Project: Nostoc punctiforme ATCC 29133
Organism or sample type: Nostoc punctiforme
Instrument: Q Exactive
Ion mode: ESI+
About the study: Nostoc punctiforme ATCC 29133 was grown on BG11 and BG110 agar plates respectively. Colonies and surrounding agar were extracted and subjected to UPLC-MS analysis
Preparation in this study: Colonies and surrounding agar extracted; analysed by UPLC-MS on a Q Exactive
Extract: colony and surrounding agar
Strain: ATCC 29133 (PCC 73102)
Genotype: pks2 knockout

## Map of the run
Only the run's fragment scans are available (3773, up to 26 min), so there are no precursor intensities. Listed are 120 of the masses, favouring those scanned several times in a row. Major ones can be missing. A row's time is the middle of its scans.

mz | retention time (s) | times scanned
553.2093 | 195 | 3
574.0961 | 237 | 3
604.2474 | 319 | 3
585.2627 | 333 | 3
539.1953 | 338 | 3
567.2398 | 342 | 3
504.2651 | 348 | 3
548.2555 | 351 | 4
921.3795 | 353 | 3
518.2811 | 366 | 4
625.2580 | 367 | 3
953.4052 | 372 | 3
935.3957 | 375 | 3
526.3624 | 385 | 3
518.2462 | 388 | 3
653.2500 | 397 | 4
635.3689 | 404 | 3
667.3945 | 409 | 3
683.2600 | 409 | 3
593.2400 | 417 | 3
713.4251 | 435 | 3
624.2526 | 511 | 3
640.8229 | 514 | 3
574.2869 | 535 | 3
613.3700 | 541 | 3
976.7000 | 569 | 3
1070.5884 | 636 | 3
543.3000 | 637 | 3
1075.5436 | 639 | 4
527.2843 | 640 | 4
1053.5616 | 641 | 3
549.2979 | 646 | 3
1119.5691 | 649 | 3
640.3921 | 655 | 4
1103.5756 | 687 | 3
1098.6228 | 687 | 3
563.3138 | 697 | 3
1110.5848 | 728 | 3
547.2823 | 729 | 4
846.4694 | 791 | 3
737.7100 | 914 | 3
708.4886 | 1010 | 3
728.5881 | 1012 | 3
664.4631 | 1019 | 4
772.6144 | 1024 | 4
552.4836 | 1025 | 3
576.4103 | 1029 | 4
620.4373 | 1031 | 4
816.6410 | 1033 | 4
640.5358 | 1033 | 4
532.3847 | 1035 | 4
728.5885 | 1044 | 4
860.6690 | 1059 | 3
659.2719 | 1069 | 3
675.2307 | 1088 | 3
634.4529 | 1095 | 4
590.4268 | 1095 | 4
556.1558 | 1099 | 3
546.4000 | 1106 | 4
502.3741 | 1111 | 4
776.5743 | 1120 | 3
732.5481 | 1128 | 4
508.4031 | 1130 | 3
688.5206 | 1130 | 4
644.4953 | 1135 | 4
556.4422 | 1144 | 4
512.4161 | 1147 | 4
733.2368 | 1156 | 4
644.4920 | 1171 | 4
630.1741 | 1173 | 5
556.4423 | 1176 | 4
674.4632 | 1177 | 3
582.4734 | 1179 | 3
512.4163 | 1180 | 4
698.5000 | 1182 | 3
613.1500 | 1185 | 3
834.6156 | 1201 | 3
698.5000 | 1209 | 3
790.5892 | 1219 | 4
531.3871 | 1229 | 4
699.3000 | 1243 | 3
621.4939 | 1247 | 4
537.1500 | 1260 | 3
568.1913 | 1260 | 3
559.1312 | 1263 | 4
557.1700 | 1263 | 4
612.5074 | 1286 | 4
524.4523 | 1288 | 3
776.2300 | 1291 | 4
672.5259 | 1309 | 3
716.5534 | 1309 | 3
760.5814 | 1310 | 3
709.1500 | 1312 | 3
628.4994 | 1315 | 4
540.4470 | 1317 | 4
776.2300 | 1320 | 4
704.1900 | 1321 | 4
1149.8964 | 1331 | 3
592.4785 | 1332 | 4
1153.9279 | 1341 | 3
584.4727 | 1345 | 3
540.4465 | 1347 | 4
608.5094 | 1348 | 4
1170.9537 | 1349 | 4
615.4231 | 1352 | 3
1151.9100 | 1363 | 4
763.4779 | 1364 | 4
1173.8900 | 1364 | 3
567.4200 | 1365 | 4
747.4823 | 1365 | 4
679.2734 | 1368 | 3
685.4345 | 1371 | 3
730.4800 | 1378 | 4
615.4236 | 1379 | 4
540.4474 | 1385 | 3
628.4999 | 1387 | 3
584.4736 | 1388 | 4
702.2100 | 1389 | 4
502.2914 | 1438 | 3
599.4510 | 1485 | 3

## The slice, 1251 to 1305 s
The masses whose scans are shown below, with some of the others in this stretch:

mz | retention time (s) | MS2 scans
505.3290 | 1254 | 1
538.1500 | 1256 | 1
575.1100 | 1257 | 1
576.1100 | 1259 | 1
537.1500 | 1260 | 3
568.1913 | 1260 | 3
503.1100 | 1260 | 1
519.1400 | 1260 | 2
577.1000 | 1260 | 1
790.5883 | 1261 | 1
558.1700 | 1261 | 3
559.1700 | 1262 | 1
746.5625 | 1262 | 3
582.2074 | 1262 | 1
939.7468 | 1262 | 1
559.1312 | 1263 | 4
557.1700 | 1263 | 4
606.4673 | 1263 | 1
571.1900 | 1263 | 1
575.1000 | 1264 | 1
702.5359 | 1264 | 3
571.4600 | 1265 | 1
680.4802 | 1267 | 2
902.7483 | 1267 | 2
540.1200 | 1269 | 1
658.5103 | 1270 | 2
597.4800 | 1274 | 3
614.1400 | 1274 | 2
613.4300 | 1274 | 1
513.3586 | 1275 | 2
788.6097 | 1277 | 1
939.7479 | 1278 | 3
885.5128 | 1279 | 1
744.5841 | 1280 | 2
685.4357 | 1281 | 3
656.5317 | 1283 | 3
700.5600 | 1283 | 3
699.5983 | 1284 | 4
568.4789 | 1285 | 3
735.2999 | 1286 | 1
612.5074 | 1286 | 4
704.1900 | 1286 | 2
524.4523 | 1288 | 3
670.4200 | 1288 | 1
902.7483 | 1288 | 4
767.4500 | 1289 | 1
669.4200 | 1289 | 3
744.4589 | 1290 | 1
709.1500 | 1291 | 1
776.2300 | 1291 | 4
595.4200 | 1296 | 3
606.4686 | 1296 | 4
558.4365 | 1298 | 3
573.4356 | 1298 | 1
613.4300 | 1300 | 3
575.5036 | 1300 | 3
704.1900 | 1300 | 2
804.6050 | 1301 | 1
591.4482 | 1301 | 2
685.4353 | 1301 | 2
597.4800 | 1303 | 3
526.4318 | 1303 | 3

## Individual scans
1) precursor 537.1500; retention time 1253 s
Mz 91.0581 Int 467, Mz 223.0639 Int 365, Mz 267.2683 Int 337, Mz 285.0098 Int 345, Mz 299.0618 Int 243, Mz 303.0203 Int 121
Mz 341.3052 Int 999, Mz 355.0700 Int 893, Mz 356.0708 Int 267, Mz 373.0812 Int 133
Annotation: No annotation.

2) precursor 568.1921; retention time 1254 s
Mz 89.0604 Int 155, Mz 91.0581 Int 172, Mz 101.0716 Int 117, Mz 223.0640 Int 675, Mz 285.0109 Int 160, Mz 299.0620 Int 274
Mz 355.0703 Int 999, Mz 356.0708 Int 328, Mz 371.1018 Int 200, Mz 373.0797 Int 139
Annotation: Likely siloxane background ion.

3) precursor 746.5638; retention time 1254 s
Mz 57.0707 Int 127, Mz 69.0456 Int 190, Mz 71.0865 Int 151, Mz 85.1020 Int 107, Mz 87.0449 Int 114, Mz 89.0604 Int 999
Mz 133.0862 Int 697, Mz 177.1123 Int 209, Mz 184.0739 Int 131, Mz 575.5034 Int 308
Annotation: Likely formula C37H76O13 ([M+NH4]+, ion C37H80NO13+).
Peaks: 177.1123 = C8H17O4+; 133.0862 = C6H13O3+; 89.0604 = C4H9O2+; 87.0449 = C4H7O2+; 85.1020 = C6H13+; 71.0865 = C5H11+; 57.0707 = C4H9+
Candidates for C37H76O13 [M+NH4]+, with the chance of each: 0.48 CCCCCCCCCCCCCOCCOCCOCCOCCOCCOCCOCCOCCOCCOCCOCCOCCO; 0.52 other

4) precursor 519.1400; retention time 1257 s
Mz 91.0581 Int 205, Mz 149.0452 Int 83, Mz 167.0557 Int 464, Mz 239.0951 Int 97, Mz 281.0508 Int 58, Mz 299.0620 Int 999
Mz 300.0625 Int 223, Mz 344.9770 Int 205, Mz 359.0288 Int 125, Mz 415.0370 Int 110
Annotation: Likely siloxane background ion.

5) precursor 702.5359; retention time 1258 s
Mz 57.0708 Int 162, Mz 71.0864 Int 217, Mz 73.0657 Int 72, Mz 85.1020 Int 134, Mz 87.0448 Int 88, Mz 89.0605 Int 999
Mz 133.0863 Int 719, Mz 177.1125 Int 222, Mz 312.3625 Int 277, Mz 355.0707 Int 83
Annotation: Tentative composition C35H76NO12+. This scan alone may not settle the call.
Peaks: 312.3625 = C21H46N+; 177.1125 = C8H17O4+; 133.0863 = C6H13O3+; 89.0605 = C4H9O2+; 87.0448 = C4H7O2+; 85.1020 = C6H13+; 73.0657 = C4H9O+; 71.0864 = C5H11+; 57.0708 = C4H9+

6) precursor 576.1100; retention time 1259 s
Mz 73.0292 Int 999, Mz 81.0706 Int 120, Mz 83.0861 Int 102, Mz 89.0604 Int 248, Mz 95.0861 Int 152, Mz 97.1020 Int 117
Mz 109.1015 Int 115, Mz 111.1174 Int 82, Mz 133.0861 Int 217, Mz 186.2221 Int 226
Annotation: By mass alone: 111.1174 C8H15+, 109.1015 C8H13+, 97.1020 C7H13+, 95.0861 C7H11+, 89.0604 C4H9O2+, 83.0861 C6H11+, 81.0706 C6H9+, 73.0292 C3H5O2+.

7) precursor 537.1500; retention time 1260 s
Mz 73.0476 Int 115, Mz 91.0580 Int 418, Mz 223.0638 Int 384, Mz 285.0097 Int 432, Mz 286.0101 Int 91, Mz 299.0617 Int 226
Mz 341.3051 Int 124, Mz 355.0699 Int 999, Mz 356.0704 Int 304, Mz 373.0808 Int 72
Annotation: Likely siloxane background ion.

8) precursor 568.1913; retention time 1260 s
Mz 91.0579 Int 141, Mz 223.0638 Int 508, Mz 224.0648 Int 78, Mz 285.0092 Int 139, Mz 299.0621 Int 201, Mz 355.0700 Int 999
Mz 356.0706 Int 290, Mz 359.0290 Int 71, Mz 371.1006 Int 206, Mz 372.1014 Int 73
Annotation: Likely siloxane background ion.

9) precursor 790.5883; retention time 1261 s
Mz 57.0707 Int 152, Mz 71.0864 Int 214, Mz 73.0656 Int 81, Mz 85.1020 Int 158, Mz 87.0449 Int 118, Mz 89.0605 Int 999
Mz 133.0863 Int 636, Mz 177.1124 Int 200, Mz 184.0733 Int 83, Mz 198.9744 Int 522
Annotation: Tentative composition C39H84NO14+.
Peaks: 177.1124 = C8H17O4+; 133.0863 = C6H13O3+; 89.0605 = C4H9O2+; 87.0449 = C4H7O2+; 85.1020 = C6H13+; 73.0656 = C4H9O+; 71.0864 = C5H11+; 57.0707 = C4H9+
Candidates for C39H80O14 [M+NH4]+, with the chance of each: 0.47 CCCCCCCCCCCCCOCCOCCOCCOCCOCCOCCOCCOCCOCCOCCOCCOCCOCCO; 0.53 other

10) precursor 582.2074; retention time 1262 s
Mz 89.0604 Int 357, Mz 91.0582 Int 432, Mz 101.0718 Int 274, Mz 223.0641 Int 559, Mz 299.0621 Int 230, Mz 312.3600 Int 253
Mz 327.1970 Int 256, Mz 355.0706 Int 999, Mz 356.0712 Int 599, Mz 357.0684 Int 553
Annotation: By mass alone: 101.0718 C4H9N2O+, 89.0604 C4H9O2+.

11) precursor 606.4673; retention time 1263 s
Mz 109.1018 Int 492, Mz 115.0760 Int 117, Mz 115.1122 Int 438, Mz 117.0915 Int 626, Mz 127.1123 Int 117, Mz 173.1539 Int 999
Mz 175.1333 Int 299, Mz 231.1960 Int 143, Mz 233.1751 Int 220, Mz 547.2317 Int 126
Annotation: By mass alone: 109.1018 C8H13+.

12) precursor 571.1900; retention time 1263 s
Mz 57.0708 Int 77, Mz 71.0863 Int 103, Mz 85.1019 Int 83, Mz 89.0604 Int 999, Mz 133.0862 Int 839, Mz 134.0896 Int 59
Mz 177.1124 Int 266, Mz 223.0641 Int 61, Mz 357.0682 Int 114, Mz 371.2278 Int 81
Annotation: By mass alone: 89.0604 C4H9O2+, 85.1019 C6H13+, 71.0863 C5H11+, 57.0708 C4H9+.

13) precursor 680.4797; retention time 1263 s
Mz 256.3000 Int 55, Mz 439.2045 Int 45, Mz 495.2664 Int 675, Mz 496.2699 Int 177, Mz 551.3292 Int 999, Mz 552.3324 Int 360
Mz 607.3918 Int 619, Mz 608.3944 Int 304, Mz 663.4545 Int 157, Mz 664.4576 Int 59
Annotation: [M+NH4]+ of C42H63O4P, probably Tris(2,4-di-tert-butylphenyl)phosphate, CC(C)(C)c1ccc(OP(=O)(Oc2ccc(C(C)(C)C)cc2C(C)(C)C)Oc2ccc(C(C)(C)C)cc2C(C)(C)C)c(C(C)(C)C)c1. Likely class: Organic phosphoric acids and derivatives.
Peaks: 663.4545 = C42H64O4P+ (loss of NH3); 607.3918 = C38H56O4P+ (loss of C4H11N); 551.3292 = C34H48O4P+ (loss of C8H19N); 495.2664 = C30H40O4P+ (loss of C12H27N); 439.2045 = C26H32O4P+; 256.3000 = C17H38N+
Candidates for C42H63O4P [M+NH4]+, with the chance of each: 0.79 Tris(2,4-di-tert-butylphenyl)phosphate, CC(C)(C)c1ccc(OP(=O)(Oc2ccc(C(C)(C)C)cc2C(C)(C)C)Oc2ccc(C(C)(C)C)cc2C(C)(C)C)c(C(C)(C)C)c1; 0.21 other

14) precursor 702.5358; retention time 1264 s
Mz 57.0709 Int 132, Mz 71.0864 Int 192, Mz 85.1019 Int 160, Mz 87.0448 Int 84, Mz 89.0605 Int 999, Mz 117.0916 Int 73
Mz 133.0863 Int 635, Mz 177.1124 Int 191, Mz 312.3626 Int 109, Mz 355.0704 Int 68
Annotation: Likely formula C35H72O12 ([M+NH4]+, ion C35H76NO12+). Likely class: Organooxygen compounds.
Peaks: 312.3626 = C21H46N+; 177.1124 = C8H17O4+; 133.0863 = C6H13O3+; 117.0916 = C6H13O2+; 89.0605 = C4H9O2+; 87.0448 = C4H7O2+; 85.1019 = C6H13+; 71.0864 = C5H11+; 57.0709 = C4H9+

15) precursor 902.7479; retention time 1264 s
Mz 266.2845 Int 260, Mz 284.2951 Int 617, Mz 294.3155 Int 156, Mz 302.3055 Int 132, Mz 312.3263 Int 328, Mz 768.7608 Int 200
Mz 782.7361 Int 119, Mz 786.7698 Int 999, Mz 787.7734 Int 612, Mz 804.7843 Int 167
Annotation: Not annotated.

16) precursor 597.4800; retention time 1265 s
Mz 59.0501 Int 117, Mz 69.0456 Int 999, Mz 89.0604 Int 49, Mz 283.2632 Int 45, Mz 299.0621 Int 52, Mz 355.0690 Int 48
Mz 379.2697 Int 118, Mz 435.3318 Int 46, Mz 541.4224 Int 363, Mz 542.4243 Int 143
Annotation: Losses from the precursor: C4H8 to 541.4224. By mass alone: 69.0456 C3H5N2+, 59.0501 C3H7O+.

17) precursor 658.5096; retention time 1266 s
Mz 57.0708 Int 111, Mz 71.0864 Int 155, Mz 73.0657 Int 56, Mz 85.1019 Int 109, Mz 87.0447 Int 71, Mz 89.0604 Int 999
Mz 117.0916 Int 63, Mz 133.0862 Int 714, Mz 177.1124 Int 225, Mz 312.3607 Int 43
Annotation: [M+NH4]+ of C33H68O11; a weak lead is C13-Alcohol-10-ethoxylate, CCCCCCCCCCCCCOCCOCCOCCOCCOCCOCCOCCOCCOCCOCCO or something close to it.
Peaks: 177.1124 = C8H17O4+; 133.0862 = C6H13O3+; 117.0916 = C6H13O2+; 89.0604 = C4H9O2+; 87.0447 = C4H7O2+; 85.1019 = C6H13+; 73.0657 = C4H9O+; 71.0864 = C5H11+; 57.0708 = C4H9+
Candidates for C33H68O11 [M+NH4]+, with the chance of each: 0.21 C13-Alcohol-10-ethoxylate, CCCCCCCCCCCCCOCCOCCOCCOCCOCCOCCOCCOCCOCCOCCO; 0.04 CC(C)CCCCCCCCCCOCCOCCOCCOCCOCCOCCOCCOCCOCCOCCO; 0.75 other

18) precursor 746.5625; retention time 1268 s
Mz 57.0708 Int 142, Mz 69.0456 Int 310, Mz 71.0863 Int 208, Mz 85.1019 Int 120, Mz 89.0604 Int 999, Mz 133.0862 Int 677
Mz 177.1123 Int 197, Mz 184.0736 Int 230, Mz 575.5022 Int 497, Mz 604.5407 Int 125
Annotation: Likely formula C37H76O13 ([M+NH4]+, ion C37H80NO13+). This scan alone may not settle the call.
Peaks: 177.1123 = C8H17O4+; 133.0862 = C6H13O3+; 89.0604 = C4H9O2+; 85.1019 = C6H13+; 71.0863 = C5H11+; 57.0708 = C4H9+
Candidates for C37H76O13 [M+NH4]+, with the chance of each: 0.27 CCCCCCCCCCCCCOCCOCCOCCOCCOCCOCCOCCOCCOCCOCCOCCOCCO; 0.73 other

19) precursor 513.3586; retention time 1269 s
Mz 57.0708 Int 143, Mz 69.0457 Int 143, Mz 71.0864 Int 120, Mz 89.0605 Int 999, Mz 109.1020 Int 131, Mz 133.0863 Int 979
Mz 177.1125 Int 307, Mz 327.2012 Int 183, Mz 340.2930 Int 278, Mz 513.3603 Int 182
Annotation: By mass alone: 109.1020 C8H13+, 89.0605 C4H9O2+, 71.0864 C5H11+, 69.0457 C3H5N2+, 57.0708 C4H9+.

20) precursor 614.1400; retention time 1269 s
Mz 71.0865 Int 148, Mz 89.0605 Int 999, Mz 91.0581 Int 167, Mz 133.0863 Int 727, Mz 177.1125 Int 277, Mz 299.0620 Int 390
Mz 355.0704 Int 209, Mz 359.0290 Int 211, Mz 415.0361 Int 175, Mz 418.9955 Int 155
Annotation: By mass alone: 89.0605 C4H9O2+, 71.0865 C5H11+.

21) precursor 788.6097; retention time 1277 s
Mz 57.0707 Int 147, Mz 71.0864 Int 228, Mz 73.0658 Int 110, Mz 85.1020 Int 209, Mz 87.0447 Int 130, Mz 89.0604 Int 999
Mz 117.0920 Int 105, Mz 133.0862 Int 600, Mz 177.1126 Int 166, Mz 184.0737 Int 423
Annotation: By mass alone: 89.0604 C4H9O2+, 87.0447 C4H7O2+, 85.1020 C6H13+, 73.0658 C4H9O+, 71.0864 C5H11+, 57.0707 C4H9+.

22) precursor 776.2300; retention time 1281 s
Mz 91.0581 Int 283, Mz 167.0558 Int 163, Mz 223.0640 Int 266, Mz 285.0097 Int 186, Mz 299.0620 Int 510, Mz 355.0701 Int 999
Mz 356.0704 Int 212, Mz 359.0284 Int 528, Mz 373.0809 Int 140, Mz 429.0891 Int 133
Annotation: Likely siloxane background ion.

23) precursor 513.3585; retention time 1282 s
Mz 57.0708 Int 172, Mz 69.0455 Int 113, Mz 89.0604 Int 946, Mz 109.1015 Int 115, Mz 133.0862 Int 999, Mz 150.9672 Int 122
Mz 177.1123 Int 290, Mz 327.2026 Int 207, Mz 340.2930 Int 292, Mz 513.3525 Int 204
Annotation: By mass alone: 109.1015 C8H13+, 89.0604 C4H9O2+, 69.0455 C3H5N2+, 57.0708 C4H9+.

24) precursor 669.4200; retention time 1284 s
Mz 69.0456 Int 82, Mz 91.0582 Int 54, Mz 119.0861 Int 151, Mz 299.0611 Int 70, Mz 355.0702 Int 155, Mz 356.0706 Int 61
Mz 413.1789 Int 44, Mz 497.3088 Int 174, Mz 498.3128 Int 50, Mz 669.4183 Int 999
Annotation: By mass alone: 119.0861 C9H11+, 69.0456 C3H5N2+.

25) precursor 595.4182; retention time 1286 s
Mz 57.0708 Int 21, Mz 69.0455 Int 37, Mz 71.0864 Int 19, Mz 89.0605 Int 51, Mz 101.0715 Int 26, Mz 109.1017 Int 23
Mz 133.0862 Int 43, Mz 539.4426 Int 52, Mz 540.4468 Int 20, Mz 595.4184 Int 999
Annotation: By mass alone: 109.1017 C8H13+, 101.0715 C4H9N2O+, 89.0605 C4H9O2+, 71.0864 C5H11+, 69.0455 C3H5N2+, 57.0708 C4H9+.

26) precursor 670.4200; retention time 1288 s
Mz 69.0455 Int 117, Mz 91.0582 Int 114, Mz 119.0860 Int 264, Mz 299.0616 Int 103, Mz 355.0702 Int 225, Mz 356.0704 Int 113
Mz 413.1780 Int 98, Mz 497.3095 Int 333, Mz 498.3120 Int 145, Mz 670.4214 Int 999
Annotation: By mass alone: 119.0860 C9H11+, 69.0455 C3H5N2+.

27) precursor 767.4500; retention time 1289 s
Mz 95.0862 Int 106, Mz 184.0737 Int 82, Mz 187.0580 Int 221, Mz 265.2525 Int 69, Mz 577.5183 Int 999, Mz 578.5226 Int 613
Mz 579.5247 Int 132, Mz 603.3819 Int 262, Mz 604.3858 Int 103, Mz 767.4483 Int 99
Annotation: By mass alone: 95.0862 C7H11+.

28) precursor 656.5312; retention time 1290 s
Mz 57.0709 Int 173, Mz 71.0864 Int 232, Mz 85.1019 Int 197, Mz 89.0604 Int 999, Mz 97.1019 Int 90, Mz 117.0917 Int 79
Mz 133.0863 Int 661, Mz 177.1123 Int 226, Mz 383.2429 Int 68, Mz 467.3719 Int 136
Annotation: [M+NH4]+ of C34H70O10; a weak lead is CCCCCCCCCCCCCCCCOCCOCCOCCOCCOCCOCCOCCOCCOCCO or something close to it. Likely class: Organooxygen compounds.
Peaks: 117.0917 = C6H13O2+; 97.1019 = C7H13+; 85.1019 = C6H13+; 71.0864 = C5H11+; 57.0709 = C4H9+

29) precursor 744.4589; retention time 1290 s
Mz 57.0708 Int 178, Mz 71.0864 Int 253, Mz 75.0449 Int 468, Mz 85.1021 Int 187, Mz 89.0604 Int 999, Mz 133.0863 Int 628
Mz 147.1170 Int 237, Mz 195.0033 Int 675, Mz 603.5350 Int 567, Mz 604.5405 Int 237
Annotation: By mass alone: 147.1170 C11H15+, 89.0604 C4H9O2+, 85.1021 C6H13+, 75.0449 C3H7O2+, 71.0864 C5H11+, 57.0708 C4H9+.

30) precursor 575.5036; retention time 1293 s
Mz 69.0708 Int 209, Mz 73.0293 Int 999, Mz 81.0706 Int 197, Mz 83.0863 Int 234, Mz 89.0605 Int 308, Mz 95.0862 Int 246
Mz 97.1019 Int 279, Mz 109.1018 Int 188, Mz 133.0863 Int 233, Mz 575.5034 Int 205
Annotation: Tentative composition C37H67O4+.
Peaks: 575.5034 = C37H67O4+ (precursor); 109.1018 = C8H13+; 97.1019 = C7H13+; 95.0862 = C7H11+; 83.0863 = C6H11+; 81.0706 = C6H9+; 73.0293 = C3H5O2+; 69.0708 = C5H9+

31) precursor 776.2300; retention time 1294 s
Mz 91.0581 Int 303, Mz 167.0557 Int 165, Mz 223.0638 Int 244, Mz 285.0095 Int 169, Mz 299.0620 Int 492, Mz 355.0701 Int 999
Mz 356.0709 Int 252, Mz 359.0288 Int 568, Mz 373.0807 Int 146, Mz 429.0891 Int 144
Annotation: Likely siloxane background ion.

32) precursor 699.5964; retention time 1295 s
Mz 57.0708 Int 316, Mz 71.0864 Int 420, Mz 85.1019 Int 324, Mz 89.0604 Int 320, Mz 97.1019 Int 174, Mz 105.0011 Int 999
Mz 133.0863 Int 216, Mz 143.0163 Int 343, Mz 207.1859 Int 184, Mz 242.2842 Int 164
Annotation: By mass alone: 97.1019 C7H13+, 89.0604 C4H9O2+, 85.1019 C6H13+, 71.0864 C5H11+, 57.0708 C4H9+.

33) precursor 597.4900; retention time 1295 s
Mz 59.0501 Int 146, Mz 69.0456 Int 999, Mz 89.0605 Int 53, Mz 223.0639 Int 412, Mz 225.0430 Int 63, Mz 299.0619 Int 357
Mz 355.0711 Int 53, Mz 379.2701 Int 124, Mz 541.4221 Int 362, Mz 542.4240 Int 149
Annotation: By mass alone: 89.0605 C4H9O2+, 69.0456 C3H5N2+, 59.0501 C3H7O+.

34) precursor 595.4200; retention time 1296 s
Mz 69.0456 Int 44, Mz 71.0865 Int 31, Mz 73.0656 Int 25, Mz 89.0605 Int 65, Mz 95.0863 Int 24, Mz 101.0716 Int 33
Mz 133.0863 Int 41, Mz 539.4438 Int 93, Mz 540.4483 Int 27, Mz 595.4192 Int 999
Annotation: Tentative composition C32H60NaO8+. Another ion of the same compound would help confirm this.
Peaks: 595.4192 = C32H60NaO8+ (precursor); 95.0863 = C7H11+; 73.0656 = C4H9O+; 71.0865 = C5H11+

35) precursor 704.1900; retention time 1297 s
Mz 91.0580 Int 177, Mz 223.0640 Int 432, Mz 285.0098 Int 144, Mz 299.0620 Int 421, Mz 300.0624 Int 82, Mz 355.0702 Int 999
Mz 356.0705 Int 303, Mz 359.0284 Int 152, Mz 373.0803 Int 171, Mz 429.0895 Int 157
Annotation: Likely siloxane background ion.

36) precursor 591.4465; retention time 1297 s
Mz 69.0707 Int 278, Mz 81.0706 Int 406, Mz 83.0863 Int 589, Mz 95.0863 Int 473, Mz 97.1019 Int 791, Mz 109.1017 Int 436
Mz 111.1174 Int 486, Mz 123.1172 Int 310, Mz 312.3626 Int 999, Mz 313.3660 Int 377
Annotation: Tentative composition C32H63O9+. Another ion of the same compound would help confirm this.
Peaks: 123.1172 = C9H15+; 111.1174 = C8H15+; 109.1017 = C8H13+; 97.1019 = C7H13+; 95.0863 = C7H11+; 83.0863 = C6H11+; 81.0706 = C6H9+; 69.0707 = C5H9+

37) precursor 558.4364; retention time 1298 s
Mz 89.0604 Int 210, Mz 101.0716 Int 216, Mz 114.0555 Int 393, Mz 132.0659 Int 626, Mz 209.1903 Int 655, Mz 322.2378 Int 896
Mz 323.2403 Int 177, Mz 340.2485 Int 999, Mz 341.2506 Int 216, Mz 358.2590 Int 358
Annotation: Likely formula C31H59NO7 ([M+H]+, ion C31H60NO7+).
Peaks: 358.2590 = C19H36NO5+; 340.2485 = C19H34NO4+; 209.1903 = C14H25O+; 132.0659 = C5H10NO3+; 114.0555 = C5H8NO2+

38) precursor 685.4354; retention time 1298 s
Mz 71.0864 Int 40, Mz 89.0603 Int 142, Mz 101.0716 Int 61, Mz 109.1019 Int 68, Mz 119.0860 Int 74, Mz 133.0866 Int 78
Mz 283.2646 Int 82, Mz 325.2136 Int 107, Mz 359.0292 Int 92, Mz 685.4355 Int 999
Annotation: Tentative composition C42H63NaO4P+. Another ion of the same compound would help confirm this.

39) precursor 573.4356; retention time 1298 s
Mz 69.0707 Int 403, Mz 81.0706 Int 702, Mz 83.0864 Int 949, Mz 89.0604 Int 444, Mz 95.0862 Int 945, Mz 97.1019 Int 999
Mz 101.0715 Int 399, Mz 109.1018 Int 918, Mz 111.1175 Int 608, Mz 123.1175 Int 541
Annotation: Tentative composition C32H61O8+.
Peaks: 123.1175 = C9H15+; 111.1175 = C8H15+; 109.1018 = C8H13+; 97.1019 = C7H13+; 95.0862 = C7H11+; 83.0864 = C6H11+; 81.0706 = C6H9+; 69.0707 = C5H9+

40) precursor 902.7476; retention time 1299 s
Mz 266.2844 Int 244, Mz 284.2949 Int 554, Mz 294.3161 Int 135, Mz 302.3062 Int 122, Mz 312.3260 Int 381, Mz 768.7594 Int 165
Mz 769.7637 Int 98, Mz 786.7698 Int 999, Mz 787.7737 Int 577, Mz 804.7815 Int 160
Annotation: No confident match or formula.

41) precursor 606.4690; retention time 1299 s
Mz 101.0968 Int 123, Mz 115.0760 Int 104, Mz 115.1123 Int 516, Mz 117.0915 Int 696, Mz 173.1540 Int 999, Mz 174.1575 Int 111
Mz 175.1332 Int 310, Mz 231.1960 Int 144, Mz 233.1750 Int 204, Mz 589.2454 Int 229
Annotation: Ranked ion formulas (unconfirmed): C36H64NO6+, score 0.08.

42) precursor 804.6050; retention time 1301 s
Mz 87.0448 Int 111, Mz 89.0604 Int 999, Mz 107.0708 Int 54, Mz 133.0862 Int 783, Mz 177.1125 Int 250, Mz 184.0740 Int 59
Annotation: By mass alone: 107.0708 C4H11O3+, 89.0604 C4H9O2+, 87.0448 C4H7O2+.

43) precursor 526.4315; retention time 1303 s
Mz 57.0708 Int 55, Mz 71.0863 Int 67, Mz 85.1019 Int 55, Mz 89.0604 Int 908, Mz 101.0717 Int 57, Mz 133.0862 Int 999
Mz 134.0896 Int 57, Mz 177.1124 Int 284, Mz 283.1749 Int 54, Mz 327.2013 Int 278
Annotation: Likely formula C27H56O8 ([M+NH4]+, ion C27H60NO8+). Likely class: Organooxygen compounds.
Peaks: 327.2013 = C14H31O8+ (loss of C13H29N); 283.1749 = C12H27O7+; 85.1019 = C6H13+; 71.0863 = C5H11+; 57.0708 = C4H9+
Candidates for C27H56O8 [M+NH4]+, with the chance of each: 0.19 CCCCCCCCCCCCCOCCOCCOCCOCCOCCOCCOCCO; 0.10 CCCCCCCCCCCC(C)OCCOCCOCCOCCOCCOCCOCCO (in silico); 0.71 other

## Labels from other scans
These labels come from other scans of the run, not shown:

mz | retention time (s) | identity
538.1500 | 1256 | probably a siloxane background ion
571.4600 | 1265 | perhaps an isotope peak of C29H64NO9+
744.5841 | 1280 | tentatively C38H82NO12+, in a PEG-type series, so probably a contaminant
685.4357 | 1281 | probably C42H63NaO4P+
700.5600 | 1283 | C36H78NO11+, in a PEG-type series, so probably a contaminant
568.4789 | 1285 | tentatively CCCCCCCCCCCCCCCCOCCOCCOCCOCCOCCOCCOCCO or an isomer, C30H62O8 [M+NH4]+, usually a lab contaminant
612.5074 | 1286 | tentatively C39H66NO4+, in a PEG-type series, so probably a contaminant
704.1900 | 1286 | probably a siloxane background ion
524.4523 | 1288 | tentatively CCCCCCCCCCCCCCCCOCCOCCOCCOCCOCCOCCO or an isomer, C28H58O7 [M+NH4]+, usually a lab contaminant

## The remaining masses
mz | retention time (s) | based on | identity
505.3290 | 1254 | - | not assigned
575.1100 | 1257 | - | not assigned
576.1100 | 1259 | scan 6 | not assigned
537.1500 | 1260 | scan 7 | probably a siloxane background ion
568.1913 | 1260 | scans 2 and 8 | probably a siloxane background ion
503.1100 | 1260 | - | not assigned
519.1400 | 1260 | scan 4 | probably a siloxane background ion
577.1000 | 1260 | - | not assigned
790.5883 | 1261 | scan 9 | tentatively C39H84NO14+
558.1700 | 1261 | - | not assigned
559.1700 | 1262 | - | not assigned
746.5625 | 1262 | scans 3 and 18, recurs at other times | probably C37H76O13 [M+NH4]+ (perhaps background, or a peak's tail)
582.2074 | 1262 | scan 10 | not assigned
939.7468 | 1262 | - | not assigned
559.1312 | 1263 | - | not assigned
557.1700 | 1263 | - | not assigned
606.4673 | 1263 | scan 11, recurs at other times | not assigned (perhaps background, or a peak's tail)
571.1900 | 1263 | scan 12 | not assigned
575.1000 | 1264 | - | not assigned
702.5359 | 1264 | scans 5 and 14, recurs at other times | probably C35H72O12 [M+NH4]+ (perhaps background, or a peak's tail)
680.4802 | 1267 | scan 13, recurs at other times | likely Tris(2,4-di-tert-butylphenyl)phosphate, C42H63O4P [M+NH4]+, usually a lab contaminant (perhaps background, or a peak's tail)
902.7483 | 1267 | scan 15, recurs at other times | not assigned (perhaps background, or a peak's tail)
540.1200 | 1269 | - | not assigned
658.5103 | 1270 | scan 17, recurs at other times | tentatively C13-Alcohol-10-ethoxylate or an isomer, C33H68O11 [M+NH4]+, usually a lab contaminant (perhaps background, or a peak's tail)
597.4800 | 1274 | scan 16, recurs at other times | not assigned (perhaps background, or a peak's tail)
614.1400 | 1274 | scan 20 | not assigned
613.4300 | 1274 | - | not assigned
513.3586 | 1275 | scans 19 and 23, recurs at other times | not assigned (perhaps background, or a peak's tail)
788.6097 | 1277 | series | likely an ethoxylated polymer, in a series 44.026 Da apart in neutral mass
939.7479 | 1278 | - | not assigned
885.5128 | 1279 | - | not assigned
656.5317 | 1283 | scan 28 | tentatively CCCCCCCCCCCCCCCCOCCOCCOCCOCCOCCOCCOCCOCCOCCO or an isomer, C34H70O10 [M+NH4]+, usually a lab contaminant
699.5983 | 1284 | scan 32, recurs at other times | not assigned (perhaps background, or a peak's tail)
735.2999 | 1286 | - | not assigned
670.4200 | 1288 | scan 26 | not assigned
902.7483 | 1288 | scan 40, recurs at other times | not assigned (perhaps background, or a peak's tail)
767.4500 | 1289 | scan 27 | not assigned
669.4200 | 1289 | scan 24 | not assigned
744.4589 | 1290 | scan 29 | not assigned
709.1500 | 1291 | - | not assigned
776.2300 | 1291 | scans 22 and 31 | probably a siloxane background ion
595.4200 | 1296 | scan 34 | tentatively C32H60NaO8+
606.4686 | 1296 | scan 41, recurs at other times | not assigned (perhaps background, or a peak's tail)
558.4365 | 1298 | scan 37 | probably C31H59NO7 [M+H]+
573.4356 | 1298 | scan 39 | tentatively C32H61O8+
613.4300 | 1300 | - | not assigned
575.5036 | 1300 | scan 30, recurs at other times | tentatively C37H67O4+ (perhaps background, or a peak's tail)
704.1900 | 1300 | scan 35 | probably a siloxane background ion
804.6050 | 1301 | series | likely an ethoxylated polymer, in a series 44.026 Da apart in neutral mass
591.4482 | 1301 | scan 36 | tentatively C32H63O9+
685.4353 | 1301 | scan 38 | tentatively C42H63NaO4P+
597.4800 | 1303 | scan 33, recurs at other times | not assigned (perhaps background, or a peak's tail)
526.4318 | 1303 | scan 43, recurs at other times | probably C27H56O8 [M+NH4]+ (perhaps background, or a peak's tail)